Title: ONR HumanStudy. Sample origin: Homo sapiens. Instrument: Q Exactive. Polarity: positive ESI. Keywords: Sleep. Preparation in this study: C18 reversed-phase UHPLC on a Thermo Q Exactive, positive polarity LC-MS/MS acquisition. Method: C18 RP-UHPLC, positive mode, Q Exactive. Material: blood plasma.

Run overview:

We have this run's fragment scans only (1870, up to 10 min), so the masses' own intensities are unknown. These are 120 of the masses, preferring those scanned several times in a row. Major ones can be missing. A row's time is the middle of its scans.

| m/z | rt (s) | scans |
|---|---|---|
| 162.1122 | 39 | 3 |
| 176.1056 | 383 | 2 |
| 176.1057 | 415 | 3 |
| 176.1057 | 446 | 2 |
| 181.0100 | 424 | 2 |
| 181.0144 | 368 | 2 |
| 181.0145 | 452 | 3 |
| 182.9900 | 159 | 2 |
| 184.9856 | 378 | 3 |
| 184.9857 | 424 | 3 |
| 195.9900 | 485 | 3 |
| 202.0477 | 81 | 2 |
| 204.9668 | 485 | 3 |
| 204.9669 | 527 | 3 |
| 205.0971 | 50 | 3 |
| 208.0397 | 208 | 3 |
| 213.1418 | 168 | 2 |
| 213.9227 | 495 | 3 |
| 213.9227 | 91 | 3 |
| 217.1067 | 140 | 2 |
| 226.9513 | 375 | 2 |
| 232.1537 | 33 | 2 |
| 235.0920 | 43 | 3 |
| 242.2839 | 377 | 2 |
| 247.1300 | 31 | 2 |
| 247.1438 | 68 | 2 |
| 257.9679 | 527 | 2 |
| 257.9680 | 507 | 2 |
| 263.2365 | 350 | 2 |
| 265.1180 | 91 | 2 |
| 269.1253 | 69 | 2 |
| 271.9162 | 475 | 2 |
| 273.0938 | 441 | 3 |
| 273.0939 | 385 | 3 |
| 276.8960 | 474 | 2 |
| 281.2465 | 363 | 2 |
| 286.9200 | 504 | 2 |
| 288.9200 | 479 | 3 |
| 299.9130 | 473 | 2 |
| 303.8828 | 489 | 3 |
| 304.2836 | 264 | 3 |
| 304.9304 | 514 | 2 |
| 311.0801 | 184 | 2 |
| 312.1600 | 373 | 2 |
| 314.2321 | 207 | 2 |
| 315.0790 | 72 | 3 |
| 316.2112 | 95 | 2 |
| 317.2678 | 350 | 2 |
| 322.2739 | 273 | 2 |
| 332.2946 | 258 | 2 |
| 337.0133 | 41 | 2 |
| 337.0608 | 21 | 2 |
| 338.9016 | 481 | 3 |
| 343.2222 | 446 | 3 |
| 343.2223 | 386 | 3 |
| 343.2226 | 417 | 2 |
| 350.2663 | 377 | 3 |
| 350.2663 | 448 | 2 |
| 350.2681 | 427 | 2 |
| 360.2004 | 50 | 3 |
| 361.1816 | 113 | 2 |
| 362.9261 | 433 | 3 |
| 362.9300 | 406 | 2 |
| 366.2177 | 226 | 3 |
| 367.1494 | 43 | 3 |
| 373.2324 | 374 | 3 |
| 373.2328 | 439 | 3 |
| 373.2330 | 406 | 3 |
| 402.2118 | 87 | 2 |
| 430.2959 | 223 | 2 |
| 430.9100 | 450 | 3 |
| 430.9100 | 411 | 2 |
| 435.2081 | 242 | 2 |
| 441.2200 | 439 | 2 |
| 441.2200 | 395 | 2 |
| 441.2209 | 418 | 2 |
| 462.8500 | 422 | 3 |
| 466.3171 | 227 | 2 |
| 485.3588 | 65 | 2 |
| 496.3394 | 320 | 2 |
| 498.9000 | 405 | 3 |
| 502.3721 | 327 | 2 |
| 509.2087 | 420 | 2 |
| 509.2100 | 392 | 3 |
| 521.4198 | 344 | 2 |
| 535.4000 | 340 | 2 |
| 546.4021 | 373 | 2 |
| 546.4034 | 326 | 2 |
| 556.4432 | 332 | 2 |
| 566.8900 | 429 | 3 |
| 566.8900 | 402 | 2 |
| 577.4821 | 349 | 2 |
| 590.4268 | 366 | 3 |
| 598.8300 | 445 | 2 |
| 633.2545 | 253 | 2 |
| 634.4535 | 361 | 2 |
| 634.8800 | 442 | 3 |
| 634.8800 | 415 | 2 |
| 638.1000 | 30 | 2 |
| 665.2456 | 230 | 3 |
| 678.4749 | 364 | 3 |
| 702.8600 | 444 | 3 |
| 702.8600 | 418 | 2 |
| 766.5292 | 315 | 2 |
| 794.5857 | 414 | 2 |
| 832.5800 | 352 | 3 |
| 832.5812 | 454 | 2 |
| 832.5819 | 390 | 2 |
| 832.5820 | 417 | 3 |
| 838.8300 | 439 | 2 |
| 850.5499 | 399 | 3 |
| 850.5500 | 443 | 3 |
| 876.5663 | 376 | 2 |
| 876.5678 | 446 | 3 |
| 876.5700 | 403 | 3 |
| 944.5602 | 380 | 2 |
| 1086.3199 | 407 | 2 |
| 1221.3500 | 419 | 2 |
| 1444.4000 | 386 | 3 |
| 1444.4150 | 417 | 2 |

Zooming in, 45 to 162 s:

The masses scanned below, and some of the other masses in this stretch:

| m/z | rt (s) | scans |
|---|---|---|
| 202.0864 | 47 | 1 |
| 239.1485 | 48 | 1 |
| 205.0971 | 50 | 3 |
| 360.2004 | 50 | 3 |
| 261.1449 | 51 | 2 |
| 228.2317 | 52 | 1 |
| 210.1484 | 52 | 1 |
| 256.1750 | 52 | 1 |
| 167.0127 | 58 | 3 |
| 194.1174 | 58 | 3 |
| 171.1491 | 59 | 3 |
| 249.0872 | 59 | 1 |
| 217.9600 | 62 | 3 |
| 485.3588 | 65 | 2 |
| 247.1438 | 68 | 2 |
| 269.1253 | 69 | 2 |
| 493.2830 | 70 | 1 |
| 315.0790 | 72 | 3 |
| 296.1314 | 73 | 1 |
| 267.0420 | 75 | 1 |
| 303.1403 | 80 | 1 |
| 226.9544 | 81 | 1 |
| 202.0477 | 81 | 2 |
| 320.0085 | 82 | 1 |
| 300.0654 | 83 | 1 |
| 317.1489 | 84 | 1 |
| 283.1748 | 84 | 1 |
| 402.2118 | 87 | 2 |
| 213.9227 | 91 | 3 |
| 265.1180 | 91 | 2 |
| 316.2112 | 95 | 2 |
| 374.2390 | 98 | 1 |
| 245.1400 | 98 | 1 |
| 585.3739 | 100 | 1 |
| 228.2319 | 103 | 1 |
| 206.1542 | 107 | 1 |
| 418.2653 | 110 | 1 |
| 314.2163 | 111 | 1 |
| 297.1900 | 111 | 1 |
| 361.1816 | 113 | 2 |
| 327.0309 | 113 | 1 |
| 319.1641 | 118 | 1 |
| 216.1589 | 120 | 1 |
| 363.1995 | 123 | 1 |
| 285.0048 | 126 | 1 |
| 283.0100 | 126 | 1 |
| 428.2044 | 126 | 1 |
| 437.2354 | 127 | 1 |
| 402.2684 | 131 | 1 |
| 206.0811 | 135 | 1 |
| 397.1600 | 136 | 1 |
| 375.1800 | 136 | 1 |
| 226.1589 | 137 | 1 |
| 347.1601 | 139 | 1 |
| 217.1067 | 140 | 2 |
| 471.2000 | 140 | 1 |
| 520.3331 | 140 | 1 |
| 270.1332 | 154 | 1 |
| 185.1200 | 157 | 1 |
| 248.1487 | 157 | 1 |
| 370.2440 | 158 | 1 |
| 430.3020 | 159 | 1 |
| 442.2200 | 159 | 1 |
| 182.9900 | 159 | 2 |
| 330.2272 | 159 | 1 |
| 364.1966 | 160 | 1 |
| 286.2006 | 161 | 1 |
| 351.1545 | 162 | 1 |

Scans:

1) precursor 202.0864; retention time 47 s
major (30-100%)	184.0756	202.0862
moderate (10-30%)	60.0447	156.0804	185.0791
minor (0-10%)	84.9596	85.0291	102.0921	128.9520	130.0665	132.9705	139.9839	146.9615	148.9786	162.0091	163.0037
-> Losses from the precursor: H2O to 184.0756, CH2O2 to 156.0804. Ranked ion formulas (unconfirmed): C12H12NO2+, score 0.96. Top candidate: [M+H]+ of C12H11NO2. Assuming C12H12NO2+: assigned product ions: 184.0756 C12H10NO+, 156.0804 C11H10N+, 60.0447 C2H6NO+. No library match.

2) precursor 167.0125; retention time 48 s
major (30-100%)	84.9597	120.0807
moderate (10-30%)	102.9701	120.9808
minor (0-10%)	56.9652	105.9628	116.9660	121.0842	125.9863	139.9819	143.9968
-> Reads as calcium adduct ion (CaC5H7N2O2+).

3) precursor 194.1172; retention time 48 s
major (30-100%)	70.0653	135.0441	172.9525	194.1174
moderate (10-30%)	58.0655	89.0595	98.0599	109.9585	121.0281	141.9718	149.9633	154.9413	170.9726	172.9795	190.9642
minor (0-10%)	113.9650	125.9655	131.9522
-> Tentative composition C11H16NO2+.

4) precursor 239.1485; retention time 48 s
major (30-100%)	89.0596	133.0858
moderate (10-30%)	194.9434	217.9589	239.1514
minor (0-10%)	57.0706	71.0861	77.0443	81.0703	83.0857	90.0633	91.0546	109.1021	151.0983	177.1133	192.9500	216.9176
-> [M+H]+ of C10H22O6, probably pentaethylene glycol, OCCOCCOCCOCCOCCO. Class: Organooxygen compounds.
Ranked candidates for C10H22O6 [M+H]+:
pentaethylene glycol, OCCOCCOCCOCCOCCO 0.74
other 0.26
Peak formulas, by exact mass:
57.0706 C4H9+
71.0861 C5H11+
89.0596 C4H9O2+ (piece *CCOCCO)
133.0858 C6H13O3+ (piece *CCOCCOCCO)
177.1133 C8H17O4+ (piece *CCOCCOCCOCCO)
239.1514 C10H23O6+ precursor

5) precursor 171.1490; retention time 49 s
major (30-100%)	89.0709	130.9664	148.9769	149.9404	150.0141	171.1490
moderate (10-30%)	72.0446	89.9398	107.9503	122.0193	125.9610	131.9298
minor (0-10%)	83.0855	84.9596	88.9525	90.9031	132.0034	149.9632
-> Tentative composition C9H19N2O+. A better scan would help confirm this. Much of the strong signal is not assigned to this ion.

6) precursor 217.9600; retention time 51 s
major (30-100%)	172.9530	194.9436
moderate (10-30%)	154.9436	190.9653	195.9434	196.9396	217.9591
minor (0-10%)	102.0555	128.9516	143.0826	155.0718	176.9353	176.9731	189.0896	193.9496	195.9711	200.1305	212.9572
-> Reads as inorganic or metal-containing ion.

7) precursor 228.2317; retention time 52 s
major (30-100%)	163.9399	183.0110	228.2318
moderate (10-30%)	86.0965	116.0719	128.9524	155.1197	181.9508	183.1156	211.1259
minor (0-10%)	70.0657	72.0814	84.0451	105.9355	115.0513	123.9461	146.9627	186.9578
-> Tentative composition C14H30NO+. A better scan would help confirm this. Much of the strong signal is not assigned to this ion.

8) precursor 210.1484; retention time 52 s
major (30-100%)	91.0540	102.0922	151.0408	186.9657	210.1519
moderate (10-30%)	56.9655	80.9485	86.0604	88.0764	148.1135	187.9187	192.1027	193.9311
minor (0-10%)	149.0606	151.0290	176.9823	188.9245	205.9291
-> By mass alone: 102.0922 C5H12NO+, 91.0540 C7H7+, 88.0764 C4H10NO+, 86.0604 C4H8NO+. Often a marker: 91.0540 (benzyl or tropylium); isomers are possible. No formula scored well. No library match.

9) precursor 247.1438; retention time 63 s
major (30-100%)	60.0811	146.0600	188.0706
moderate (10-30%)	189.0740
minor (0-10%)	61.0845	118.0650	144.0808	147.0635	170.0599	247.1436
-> Neutral formula C14H18N2O2 ([M+H]+); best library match Hypaphorine, SMILES c1cccc2[nH]cc(CC(C(=O)[O-])[N+](C)(C)C)c12.
Peak formulas, by exact mass:
60.0811 C3H10N+ protonated trimethylamine
118.0650 C8H8N+ (piece *c1c[nH]c2ccccc12)
144.0808 C10H10N+
146.0600 C9H8NO+
170.0599 C11H8NO+
188.0706 C11H10NO2+ (C3H9N lost)
247.1436 C14H19N2O2+ precursor

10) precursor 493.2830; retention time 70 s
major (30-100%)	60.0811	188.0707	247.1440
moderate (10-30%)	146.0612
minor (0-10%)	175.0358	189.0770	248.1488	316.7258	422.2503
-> Comes out with scan 9, and the two masses fit one molecule, C14H18N2O2, as [M+H]+ there and [2M+H]+ here. The ion is then C28H37N4O4+.
Peak formulas, by exact mass:
60.0811 C3H10N+
188.0707 C11H10NO2+
247.1440 C14H19N2O2+

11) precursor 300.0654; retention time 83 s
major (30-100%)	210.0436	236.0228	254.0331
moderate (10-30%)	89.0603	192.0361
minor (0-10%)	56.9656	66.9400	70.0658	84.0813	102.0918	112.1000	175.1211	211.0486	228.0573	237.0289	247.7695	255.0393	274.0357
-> By mass alone: 89.0603 C4H9O2+, 84.0813 C5H10N+, 70.0658 C4H8N+. Often a marker: 89.0603 (polyethylene glycol unit); isomers are possible. No formula scored well. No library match.

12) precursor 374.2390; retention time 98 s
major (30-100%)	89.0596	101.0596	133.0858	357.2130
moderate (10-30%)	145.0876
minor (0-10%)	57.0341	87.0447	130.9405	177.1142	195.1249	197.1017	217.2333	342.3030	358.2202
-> [M+NH4]+ of C15H32O9; a weak lead is 1,3-bis[2-[2-(2-hydroxyethoxy)ethoxy]ethoxy]propan-2-ol, OCCOCCOCCOCC(O)COCCOCCOCCO or something close to it.
Ranked candidates for C15H32O9 [M+NH4]+:
1,3-bis[2-[2-(2-hydroxyethoxy)ethoxy]ethoxy]propan-2-ol, OCCOCCOCCOCC(O)COCCOCCOCCO 0.32
OCCOCCOCC(COCCOCCO)OCCOCCO 0.07
OCCOCCOCCOCCOCCOCCOCC(O)CO 0.04
other 0.57
Peak formulas, by exact mass:
57.0341 C3H5O+
87.0447 C4H7O2+
89.0596 C4H9O2+
101.0596 C5H9O2+
133.0858 C6H13O3+
197.1017 C7H17O6+
357.2130 C15H33O9+ (NH3 lost)

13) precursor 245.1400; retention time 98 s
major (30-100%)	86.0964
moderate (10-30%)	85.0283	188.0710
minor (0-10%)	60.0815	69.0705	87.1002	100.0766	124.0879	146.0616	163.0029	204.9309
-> By mass alone: 86.0964 C5H12N+, 85.0283 C4H5O2+, 60.0815 C3H10N+. Often a marker: 86.0964 (leucine or isoleucine immonium); isomers are possible. Ranked ion formulas (unconfirmed): C13H17N4O+, score 0.28. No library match.

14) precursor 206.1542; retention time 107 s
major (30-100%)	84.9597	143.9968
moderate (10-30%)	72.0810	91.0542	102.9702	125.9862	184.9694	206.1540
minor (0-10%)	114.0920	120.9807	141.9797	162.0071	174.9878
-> Tentative composition C13H20NO+. Another ion of the same compound would help confirm this. Much of the strong signal is not assigned to this ion.

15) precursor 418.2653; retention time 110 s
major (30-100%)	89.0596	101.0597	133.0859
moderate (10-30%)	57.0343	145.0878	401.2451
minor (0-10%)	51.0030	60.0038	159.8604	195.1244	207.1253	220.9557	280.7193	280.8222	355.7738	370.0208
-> Composition C17H40NO10+; not identified further.
Peak formulas, by exact mass:
57.0343 C3H5O+
89.0596 C4H9O2+
101.0597 C5H9O2+
133.0859 C6H13O3+

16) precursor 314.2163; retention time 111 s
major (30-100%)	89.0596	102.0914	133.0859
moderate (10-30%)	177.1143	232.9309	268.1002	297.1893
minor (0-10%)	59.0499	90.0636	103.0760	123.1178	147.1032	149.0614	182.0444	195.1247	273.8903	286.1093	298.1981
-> Composition C13H32NO7+; not identified further.
Peak formulas, by exact mass:
59.0499 C3H7O+
89.0596 C4H9O2+
103.0760 C5H11O2+
123.1178 C9H15+
133.0859 C6H13O3+
297.1893 C13H29O7+ (NH3 lost)

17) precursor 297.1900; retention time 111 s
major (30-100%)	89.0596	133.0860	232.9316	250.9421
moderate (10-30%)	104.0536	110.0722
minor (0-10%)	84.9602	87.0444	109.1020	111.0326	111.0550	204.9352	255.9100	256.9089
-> Likely formula C13H28O7 ([M+H]+, ion C13H29O7+).
Ranked candidates for C13H28O7 [M+H]+:
OCCCOCCOCCOCCOCCOCCO 0.14
hexaethylene glycol monomethyl ether, COCCOCCOCCOCCOCCOCCO 0.12
CC(CO)OCCOCCOCCOCCOCCO (in silico) 0.08
CC(O)COCCOCCOCCOCCOCCO 0.07
other 0.59
Peak formulas, by exact mass:
87.0444 C4H7O2+
89.0596 C4H9O2+
109.1020 C8H13+
133.0860 C6H13O3+

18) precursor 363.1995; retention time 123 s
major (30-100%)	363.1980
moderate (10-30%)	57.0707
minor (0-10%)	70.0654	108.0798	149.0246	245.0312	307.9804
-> By mass alone: 70.0654 C4H8N+, 57.0707 C4H9+. Often a marker: 70.0654 (proline immonium); isomers are possible. No formula scored well. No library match.

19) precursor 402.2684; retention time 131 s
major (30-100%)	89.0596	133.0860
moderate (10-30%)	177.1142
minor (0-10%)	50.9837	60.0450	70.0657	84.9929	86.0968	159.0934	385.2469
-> Likely formula C17H36O9 ([M+NH4]+, ion C17H40NO9+). Class: Organooxygen compounds.
Ranked candidates for C17H36O9 [M+NH4]+:
COCCOCCOCCOCCOCCOCCOCCOCCO 0.23
OCCOCCOCCOCCCOCCOCCOCCOCCO (in silico) 0.06
OCCOCCOCCCOCCOCCOCCOCCOCCO (in silico) 0.03
other 0.68
Peak formulas, by exact mass:
89.0596 C4H9O2+
133.0860 C6H13O3+
177.1142 C11H15NO+•

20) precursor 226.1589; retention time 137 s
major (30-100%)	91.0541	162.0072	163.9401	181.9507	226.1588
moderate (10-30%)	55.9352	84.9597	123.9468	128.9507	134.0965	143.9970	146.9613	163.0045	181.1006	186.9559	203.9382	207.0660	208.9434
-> Tentative composition C16H20N+. Much of the strong signal is not assigned to this ion.

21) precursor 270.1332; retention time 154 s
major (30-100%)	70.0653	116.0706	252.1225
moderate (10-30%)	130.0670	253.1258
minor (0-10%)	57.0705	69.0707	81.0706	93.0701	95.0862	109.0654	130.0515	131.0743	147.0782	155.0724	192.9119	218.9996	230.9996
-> Likely formula C13H19NO5 ([M+H]+, ion C13H20NO5+).
Ranked candidates for C13H19NO5 [M+H]+:
O=C(O)C1CCCCC1C(=O)N1CCCC1C(=O)O (in silico) 0.18
other 0.82
Peak formulas, by exact mass:
70.0653 C4H8N+
81.0706 C6H9+
116.0706 C5H10NO2+
252.1225 C13H18NO4+ (H2O lost)

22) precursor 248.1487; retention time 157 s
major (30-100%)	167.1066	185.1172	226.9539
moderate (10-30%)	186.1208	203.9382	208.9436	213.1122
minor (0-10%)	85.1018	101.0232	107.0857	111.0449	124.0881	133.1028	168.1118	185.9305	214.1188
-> Tentative composition C11H22NO5+.
Peak formulas, by exact mass:
101.0232 C4H5O3+
107.0857 C8H11+
167.1066 C10H15O2+
185.1172 C10H17O3+ (CH5NO2 lost)
213.1122 C11H17O4+ (H2O + NH3 lost)

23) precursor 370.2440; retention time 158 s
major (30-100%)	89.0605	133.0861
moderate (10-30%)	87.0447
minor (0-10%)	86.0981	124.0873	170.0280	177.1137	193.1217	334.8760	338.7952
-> Likely formula C16H32O8 ([M+NH4]+, ion C16H36NO8+).
Ranked candidates:
1,4,7,10,13,16,19,22-octaoxacyclotetracosane, C1COCCOCCOCCOCCOCCOCCOCCO1 as [M+NH4]+ 0.35
NCCOCCOCCOCCOCCOCCOCCOCCO as [M+H]+ 0.04
other 0.61
Peak formulas, by exact mass:
87.0447 C4H7O2+
89.0605 C4H9O2+
133.0861 C6H13O3+
193.1217 C12H17O2+

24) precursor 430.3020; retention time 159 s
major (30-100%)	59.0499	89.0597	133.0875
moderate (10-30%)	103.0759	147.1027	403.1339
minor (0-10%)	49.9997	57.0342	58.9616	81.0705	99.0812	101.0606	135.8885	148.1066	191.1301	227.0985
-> Composition C19H44NO9+; not identified further.
Peak formulas, by exact mass:
57.0342 C3H5O+
59.0499 C3H7O+
81.0705 C6H9+
89.0597 C4H9O2+
99.0812 C6H11O+
101.0606 C5H9O2+
103.0759 C5H11O2+
147.1027 C7H15O3+

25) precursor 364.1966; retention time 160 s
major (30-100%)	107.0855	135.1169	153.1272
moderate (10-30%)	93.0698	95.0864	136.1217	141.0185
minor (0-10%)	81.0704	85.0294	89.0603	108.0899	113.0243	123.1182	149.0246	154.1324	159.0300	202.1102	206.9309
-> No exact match. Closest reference: 2-(hydroxymethyl)-6-[4-(hydroxymethyl)-1-propan-2-ylcyclohex-3-en-1-yl]oxyoxane-3,4,5-triol, CC(C)C1(OC2OC(CO)C(O)C(O)C2O)CC=C(CO)CC1 ([M+NH4]+ 350.2173), shifted by +13.9793 (+O -H2). (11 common, 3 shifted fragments) Likely C16H26O8, observed as [M+NH4]+. The formula is firmer than the structure.
Peak formulas, by exact mass:
81.0704 C6H9+
85.0294 C4H5O2+
93.0698 C7H9+
95.0864 C7H11+
107.0855 C8H11+
135.1169 C10H15+
141.0185 C6H5O4+
153.1272 C10H17O+

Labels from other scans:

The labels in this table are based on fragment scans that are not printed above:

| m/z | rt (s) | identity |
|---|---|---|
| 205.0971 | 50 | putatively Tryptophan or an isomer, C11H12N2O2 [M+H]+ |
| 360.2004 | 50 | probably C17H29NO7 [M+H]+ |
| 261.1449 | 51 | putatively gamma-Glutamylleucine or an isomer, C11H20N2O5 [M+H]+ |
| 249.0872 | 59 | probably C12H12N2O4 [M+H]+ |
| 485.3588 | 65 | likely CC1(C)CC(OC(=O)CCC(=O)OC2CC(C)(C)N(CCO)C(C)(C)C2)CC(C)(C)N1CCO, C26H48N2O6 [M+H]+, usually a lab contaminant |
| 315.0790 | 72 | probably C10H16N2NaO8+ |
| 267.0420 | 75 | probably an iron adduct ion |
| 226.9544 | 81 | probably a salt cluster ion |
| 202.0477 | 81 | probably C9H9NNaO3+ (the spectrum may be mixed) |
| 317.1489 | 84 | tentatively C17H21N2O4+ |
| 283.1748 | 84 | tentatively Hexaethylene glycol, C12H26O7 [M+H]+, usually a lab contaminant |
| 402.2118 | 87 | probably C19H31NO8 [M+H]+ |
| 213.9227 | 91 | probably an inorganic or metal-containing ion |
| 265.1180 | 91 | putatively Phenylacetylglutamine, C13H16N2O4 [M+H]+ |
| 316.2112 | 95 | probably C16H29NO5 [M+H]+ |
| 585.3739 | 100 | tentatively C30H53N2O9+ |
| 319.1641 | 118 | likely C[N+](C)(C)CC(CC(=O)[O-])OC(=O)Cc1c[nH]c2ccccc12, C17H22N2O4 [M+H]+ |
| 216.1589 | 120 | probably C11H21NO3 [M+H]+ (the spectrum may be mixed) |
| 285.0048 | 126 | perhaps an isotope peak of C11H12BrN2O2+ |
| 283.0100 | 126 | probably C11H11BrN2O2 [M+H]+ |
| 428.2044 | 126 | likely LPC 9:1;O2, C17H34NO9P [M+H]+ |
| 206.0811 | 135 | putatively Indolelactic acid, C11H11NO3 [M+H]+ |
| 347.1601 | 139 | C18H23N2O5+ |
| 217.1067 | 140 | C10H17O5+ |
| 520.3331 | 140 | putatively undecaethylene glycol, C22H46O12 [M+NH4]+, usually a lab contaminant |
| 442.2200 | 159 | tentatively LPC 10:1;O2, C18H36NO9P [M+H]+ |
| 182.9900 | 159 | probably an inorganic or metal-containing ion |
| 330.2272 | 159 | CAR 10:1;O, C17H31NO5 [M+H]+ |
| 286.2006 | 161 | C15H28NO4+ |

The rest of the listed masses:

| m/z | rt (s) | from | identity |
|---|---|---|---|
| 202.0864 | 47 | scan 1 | unknown |
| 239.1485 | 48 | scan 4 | likely pentaethylene glycol, C10H22O6 [M+H]+, usually a lab contaminant |
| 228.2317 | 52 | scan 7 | tentatively C14H30NO+ (the spectrum may be mixed) |
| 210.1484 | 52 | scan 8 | unknown |
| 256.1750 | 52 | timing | probably [M+NH4]+ of the molecule that gives 239.1485 (likely pentaethylene glycol), usually a lab contaminant |
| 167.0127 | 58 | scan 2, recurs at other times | probably a calcium adduct ion (perhaps background, or a peak's tail) |
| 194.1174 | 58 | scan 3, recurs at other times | tentatively C11H16NO2+ (perhaps background, or a peak's tail) |
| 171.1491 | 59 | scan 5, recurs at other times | tentatively C9H19N2O+ (the spectrum may be mixed) (perhaps background, or a peak's tail) |
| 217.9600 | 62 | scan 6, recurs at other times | probably an inorganic or metal-containing ion (perhaps background, or a peak's tail) |
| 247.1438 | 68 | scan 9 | putatively Hypaphorine, C14H18N2O2 [M+H]+ |
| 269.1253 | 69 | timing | probably [M+Na]+ of the molecule that gives 247.1438 (putatively Hypaphorine) |
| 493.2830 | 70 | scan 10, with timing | probably [2M+H]+ of the molecule that gives 247.1438 (putatively Hypaphorine) |
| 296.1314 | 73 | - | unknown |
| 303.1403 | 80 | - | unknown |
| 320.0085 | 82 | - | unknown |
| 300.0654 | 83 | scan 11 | unknown |
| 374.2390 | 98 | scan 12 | tentatively 1,3-bis[2-[2-(2-hydroxyethoxy)ethoxy]ethoxy]propan-2-ol or an isomer, C15H32O9 [M+NH4]+, usually a lab contaminant |
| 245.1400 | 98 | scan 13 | unknown |
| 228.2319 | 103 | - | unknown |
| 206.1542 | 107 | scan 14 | tentatively C13H20NO+ (the spectrum may be mixed) |
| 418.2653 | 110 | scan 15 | C17H40NO10+ |
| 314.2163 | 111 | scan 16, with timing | probably [M+NH4]+ of the molecule that gives 297.1900 (C13H28O7) |
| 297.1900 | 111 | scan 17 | probably C13H28O7 [M+H]+ |
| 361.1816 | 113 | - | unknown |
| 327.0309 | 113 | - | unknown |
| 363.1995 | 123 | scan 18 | unknown |
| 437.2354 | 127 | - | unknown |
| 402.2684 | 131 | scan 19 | probably C17H36O9 [M+NH4]+ |
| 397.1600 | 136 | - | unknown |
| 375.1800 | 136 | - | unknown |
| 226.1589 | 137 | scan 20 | tentatively C16H20N+ (the spectrum may be mixed) |
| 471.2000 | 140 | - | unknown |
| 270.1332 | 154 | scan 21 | probably C13H19NO5 [M+H]+ |
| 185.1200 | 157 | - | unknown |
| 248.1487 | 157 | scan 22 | tentatively C11H22NO5+ |
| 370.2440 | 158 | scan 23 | probably C16H32O8 [M+NH4]+ |
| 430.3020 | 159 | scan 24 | C19H44NO9+ |
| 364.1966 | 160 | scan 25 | probably C16H26O8 [M+NH4]+ |
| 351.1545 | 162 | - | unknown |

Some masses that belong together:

- At 48 s, 2 masses probably come from one molecule, likely pentaethylene glycol (C10H22O6), usually a lab contaminant: 239.1485 [M+H]+ and 256.1750 [M+NH4]+.
- At 68 s, 3 masses probably come from one molecule, putatively Hypaphorine (C14H18N2O2): 247.1438 [M+H]+, 269.1253 [M+Na]+ and 493.2830 [2M+H]+.
- At 111 s, 2 masses probably come from one molecule, C13H28O7: 297.1900 [M+H]+ and 314.2163 [M+NH4]+.